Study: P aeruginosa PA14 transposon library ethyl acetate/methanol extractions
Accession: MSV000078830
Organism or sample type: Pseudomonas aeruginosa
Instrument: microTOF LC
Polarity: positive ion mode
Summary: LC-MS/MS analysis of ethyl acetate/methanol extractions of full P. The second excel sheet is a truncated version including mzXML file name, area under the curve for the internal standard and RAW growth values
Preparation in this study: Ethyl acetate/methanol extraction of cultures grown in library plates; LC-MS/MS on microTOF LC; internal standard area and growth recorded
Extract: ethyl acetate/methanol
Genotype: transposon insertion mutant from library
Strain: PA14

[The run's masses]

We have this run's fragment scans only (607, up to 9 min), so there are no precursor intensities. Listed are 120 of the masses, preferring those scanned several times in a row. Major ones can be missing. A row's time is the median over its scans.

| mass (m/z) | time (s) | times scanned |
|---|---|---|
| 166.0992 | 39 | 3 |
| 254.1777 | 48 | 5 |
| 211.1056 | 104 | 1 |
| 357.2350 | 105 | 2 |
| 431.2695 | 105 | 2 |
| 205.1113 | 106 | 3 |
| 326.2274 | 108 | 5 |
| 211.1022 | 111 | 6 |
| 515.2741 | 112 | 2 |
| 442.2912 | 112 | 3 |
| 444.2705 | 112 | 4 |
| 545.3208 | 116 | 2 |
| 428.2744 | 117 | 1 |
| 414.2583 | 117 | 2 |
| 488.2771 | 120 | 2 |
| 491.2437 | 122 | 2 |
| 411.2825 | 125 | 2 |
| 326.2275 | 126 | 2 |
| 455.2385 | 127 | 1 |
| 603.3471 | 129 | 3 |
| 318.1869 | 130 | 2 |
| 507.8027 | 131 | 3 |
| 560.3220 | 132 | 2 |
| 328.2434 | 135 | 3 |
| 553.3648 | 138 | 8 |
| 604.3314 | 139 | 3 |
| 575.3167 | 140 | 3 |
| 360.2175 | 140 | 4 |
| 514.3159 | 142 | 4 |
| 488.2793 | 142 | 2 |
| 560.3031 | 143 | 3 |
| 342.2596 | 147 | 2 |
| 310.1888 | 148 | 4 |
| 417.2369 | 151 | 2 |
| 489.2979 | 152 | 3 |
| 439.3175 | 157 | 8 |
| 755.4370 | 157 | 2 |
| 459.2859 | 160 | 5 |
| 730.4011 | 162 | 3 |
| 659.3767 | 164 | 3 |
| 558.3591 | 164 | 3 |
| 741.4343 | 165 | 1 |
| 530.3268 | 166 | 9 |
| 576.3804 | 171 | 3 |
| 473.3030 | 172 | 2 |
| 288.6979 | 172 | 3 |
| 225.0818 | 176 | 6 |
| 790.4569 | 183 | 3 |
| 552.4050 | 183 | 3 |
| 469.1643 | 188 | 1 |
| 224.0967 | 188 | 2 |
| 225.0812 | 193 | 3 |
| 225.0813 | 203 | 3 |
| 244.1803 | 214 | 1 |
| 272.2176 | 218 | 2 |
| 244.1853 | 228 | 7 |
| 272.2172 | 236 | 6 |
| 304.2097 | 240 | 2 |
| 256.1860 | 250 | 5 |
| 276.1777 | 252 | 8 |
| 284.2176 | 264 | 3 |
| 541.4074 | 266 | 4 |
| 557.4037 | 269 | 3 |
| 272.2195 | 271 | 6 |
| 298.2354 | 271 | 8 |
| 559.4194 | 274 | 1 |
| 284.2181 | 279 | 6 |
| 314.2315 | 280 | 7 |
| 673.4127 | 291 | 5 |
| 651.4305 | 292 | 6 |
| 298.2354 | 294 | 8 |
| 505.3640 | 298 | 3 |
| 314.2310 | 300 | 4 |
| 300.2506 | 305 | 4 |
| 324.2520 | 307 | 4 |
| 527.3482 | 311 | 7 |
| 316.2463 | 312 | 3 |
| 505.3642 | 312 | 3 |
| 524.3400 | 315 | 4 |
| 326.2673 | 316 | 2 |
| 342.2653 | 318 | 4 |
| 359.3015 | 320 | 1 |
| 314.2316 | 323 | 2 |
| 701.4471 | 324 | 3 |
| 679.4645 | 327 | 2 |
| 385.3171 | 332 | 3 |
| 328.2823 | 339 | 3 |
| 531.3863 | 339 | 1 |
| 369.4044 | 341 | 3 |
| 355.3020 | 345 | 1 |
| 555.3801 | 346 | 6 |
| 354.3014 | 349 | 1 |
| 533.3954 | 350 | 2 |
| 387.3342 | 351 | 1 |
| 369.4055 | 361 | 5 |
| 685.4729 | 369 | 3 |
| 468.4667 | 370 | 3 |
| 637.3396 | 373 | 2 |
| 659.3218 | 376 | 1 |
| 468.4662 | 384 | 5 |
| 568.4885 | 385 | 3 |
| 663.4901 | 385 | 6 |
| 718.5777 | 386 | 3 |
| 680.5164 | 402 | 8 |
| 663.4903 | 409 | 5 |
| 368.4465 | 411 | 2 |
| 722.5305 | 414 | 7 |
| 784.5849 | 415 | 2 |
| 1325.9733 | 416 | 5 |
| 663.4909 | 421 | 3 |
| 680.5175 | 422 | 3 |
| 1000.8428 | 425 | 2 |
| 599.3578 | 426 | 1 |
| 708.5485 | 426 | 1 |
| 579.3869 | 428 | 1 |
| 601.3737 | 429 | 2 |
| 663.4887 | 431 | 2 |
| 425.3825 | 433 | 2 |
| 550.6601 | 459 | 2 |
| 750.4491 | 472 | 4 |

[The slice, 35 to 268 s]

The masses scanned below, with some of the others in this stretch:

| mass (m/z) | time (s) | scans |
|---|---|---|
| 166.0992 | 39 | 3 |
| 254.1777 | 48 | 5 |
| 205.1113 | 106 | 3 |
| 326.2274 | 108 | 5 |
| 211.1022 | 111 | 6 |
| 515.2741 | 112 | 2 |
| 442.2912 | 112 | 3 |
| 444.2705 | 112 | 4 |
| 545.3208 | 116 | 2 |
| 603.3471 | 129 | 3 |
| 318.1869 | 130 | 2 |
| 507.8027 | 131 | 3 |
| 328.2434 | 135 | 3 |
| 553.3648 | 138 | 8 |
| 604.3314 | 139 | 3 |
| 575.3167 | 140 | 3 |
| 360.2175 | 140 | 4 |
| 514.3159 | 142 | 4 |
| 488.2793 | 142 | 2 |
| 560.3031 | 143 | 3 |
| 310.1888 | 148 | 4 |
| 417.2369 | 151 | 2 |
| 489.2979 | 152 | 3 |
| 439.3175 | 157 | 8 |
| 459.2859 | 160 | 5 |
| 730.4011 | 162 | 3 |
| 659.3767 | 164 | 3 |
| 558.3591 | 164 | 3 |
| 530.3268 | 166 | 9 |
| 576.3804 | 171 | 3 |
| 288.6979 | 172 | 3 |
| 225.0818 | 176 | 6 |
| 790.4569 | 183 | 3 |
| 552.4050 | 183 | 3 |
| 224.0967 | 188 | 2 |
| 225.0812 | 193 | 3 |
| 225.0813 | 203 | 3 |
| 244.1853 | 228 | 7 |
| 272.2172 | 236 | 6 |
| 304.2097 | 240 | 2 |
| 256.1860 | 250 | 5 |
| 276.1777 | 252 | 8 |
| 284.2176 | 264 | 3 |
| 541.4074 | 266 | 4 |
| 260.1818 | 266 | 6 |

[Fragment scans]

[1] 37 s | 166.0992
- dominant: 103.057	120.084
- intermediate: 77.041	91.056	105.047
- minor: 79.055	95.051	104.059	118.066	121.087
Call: Best ion formula, uncertain: C8H12N3O+. This scan alone may not settle the call. Some main peaks are unassigned, so the spectrum may be mixed.

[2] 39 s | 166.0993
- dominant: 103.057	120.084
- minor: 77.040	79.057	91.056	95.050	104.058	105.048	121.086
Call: Best ion formula, uncertain: C8H12N3O+. This scan alone may not settle the call. Some main peaks are unassigned, so the spectrum may be mixed.

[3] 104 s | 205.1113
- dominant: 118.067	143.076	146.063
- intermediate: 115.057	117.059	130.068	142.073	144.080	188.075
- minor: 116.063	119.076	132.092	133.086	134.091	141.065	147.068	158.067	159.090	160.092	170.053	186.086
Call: Reads as calcium adduct ion (CaC6H19N3O2+).

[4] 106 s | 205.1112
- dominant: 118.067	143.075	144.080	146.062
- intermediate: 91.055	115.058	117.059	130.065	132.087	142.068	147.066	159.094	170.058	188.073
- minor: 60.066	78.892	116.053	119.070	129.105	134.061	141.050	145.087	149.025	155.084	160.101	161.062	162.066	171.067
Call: Reads as calcium adduct ion (CaC6H19N3O2+).

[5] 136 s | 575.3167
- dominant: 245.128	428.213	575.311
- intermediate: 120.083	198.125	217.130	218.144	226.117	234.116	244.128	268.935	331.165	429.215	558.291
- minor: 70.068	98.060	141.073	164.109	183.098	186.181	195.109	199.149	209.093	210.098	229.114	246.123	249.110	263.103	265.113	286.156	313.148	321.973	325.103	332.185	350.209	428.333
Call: Ion C26H44N6NaO7+, likely [M+Na]+ of C26H44N6O7; structure open. This ion alone may not settle the call.
Peaks: m/z 98.060 C5H8NO+; m/z 199.149 C15H19+; m/z 234.116 C5H17N5NaO4+; m/z 428.333 C23H43N5NaO+; m/z 558.291 C26H41N5NaO7+ loss of NH3; m/z 575.311 C26H44N6NaO7+ (precursor)

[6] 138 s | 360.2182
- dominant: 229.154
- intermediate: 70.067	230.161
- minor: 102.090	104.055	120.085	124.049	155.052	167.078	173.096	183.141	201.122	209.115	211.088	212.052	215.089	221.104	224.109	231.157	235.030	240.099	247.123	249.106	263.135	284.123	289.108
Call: Best ion formula, uncertain: C21H30NO4+. This scan alone may not settle the call. Some main peaks are unassigned, so the spectrum may be mixed.

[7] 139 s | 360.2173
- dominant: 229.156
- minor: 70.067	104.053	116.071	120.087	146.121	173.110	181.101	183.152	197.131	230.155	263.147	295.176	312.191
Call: Best ion formula, uncertain: C21H30NO4+. This scan alone may not settle the call.
Peaks: m/z 116.071 C5H10NO2+; m/z 181.101 C14H13+; m/z 197.131 C15H17+; m/z 229.156 C16H21O+; m/z 230.155 C15H20NO+

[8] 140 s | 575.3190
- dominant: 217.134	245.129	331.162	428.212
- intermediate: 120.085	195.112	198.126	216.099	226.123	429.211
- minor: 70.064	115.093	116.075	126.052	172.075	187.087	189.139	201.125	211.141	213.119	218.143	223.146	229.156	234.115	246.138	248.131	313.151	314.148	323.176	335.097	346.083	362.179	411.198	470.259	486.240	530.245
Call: Ion C26H44N6NaO7+, likely [M+Na]+ of C26H44N6O7; structure open. This ion alone may not settle the call.
Peaks: m/z 70.064 C4H8N+; m/z 187.087 C11H11N2O+; m/z 189.139 C12H17N2+; m/z 217.134 C13H17N2O+; m/z 248.131 C6H19N5NaO4+

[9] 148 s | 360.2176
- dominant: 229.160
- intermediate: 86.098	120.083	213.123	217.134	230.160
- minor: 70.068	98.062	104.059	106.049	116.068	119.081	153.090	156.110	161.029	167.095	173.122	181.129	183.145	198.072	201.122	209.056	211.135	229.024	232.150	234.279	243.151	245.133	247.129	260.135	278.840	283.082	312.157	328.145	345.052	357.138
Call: Best ion formula, uncertain: C21H30NO4+. This scan alone may not settle the call.
Peaks: m/z 86.098 C5H12N+; m/z 106.049 C3H8NO3+; m/z 153.090 C9H13O2+; m/z 211.135 C12H19O3+; m/z 229.160 C16H21O+; m/z 245.133 C19H17+; m/z 312.157 C19H22NO3+

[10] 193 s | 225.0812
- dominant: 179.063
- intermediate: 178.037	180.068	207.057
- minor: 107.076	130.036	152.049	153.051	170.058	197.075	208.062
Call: Best ion formula, uncertain: C12H9N4O+. Some main peaks are unassigned, so the spectrum may be mixed.

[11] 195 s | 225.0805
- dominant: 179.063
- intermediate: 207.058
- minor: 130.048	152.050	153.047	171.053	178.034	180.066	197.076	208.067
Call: Best ion formula, uncertain: C12H9N4O+. Some main peaks are unassigned, so the spectrum may be mixed.

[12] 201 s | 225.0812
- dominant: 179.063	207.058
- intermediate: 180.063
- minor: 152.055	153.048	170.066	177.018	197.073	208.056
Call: Best ion formula, uncertain: C12H9N4O+. Some main peaks are unassigned, so the spectrum may be mixed.

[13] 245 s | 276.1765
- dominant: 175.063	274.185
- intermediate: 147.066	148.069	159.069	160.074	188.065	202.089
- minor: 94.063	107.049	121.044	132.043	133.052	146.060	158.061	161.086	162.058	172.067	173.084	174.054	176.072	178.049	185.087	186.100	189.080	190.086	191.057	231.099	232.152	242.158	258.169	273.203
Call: Reads as calcium adduct ion (CaC16H28O+).

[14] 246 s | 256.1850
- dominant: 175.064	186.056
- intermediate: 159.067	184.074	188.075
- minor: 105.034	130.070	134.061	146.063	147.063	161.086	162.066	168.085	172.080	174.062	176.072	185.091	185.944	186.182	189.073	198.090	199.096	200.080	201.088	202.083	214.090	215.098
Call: Reads as calcium adduct ion (CaC12H28N2O+).

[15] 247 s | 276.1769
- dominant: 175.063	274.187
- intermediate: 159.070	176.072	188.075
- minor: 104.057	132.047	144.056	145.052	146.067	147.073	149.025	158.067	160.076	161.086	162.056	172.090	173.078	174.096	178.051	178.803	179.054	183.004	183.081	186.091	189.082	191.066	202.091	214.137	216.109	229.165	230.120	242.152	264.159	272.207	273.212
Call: Reads as calcium adduct ion (CaC16H28O+).

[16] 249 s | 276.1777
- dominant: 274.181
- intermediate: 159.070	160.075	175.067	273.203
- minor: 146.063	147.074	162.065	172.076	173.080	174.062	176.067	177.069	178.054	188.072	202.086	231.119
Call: Reads as calcium adduct ion (CaC16H28O+).

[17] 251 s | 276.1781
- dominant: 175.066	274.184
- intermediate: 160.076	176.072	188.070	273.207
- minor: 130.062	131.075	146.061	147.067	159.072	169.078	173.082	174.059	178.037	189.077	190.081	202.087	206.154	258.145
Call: Reads as calcium adduct ion (CaC16H28O+).

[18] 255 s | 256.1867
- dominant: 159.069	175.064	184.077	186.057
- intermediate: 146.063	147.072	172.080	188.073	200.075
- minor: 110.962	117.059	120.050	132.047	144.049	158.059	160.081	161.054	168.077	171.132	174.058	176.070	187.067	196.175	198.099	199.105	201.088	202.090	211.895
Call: Reads as calcium adduct ion (CaC12H28N2O+).

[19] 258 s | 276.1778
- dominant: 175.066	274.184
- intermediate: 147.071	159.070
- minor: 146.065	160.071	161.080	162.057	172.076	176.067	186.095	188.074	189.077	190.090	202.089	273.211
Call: Reads as calcium adduct ion (CaC16H28O+).

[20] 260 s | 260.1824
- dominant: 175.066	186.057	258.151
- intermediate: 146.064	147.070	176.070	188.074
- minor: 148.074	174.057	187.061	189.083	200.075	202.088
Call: Reads as calcium adduct ion (CaC11H28N2O2+).

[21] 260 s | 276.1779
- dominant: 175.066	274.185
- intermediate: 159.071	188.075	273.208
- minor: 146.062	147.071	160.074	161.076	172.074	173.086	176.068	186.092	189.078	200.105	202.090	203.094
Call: Reads as calcium adduct ion (CaC16H28O+).

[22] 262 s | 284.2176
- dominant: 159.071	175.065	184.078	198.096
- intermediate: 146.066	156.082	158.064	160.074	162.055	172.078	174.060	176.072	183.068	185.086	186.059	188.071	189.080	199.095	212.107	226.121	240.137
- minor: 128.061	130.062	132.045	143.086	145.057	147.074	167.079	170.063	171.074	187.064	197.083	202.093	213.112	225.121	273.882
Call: Reads as calcium adduct ion (CaC14H32N2O+).

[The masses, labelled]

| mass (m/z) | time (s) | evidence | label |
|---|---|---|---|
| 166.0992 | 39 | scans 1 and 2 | tentatively C8H12N3O+ (the spectrum may be mixed) |
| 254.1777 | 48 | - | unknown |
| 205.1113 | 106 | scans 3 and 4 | probably a calcium adduct ion |
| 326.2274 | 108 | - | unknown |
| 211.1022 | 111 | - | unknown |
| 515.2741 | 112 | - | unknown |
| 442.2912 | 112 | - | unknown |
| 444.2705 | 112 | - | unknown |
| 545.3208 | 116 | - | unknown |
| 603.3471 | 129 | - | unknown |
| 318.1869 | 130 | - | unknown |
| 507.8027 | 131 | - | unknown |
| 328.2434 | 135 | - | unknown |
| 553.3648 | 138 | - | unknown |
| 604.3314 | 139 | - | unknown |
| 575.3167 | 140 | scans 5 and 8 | probably C26H44N6O7 [M+Na]+ |
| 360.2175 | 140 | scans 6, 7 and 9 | tentatively C21H30NO4+ (the spectrum may be mixed) |
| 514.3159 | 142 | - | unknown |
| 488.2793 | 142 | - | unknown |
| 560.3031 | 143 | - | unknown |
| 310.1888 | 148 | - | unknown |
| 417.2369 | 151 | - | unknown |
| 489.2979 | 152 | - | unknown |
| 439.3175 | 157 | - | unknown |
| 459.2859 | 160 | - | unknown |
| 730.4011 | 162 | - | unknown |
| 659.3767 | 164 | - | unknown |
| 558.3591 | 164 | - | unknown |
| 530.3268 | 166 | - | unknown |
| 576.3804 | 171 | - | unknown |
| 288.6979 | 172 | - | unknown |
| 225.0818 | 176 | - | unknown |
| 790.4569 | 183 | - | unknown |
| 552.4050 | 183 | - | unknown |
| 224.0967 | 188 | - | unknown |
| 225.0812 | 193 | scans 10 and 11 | tentatively C12H9N4O+ (the spectrum may be mixed) |
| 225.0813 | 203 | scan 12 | tentatively C12H9N4O+ (the spectrum may be mixed) |
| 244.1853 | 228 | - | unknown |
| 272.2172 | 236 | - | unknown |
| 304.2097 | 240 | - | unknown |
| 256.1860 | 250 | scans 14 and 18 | probably a calcium adduct ion |
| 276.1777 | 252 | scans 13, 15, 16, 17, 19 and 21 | probably a calcium adduct ion |
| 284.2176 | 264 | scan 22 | probably a calcium adduct ion |
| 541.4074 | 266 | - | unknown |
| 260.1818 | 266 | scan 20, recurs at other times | probably a calcium adduct ion (perhaps background, or a peak's tail) |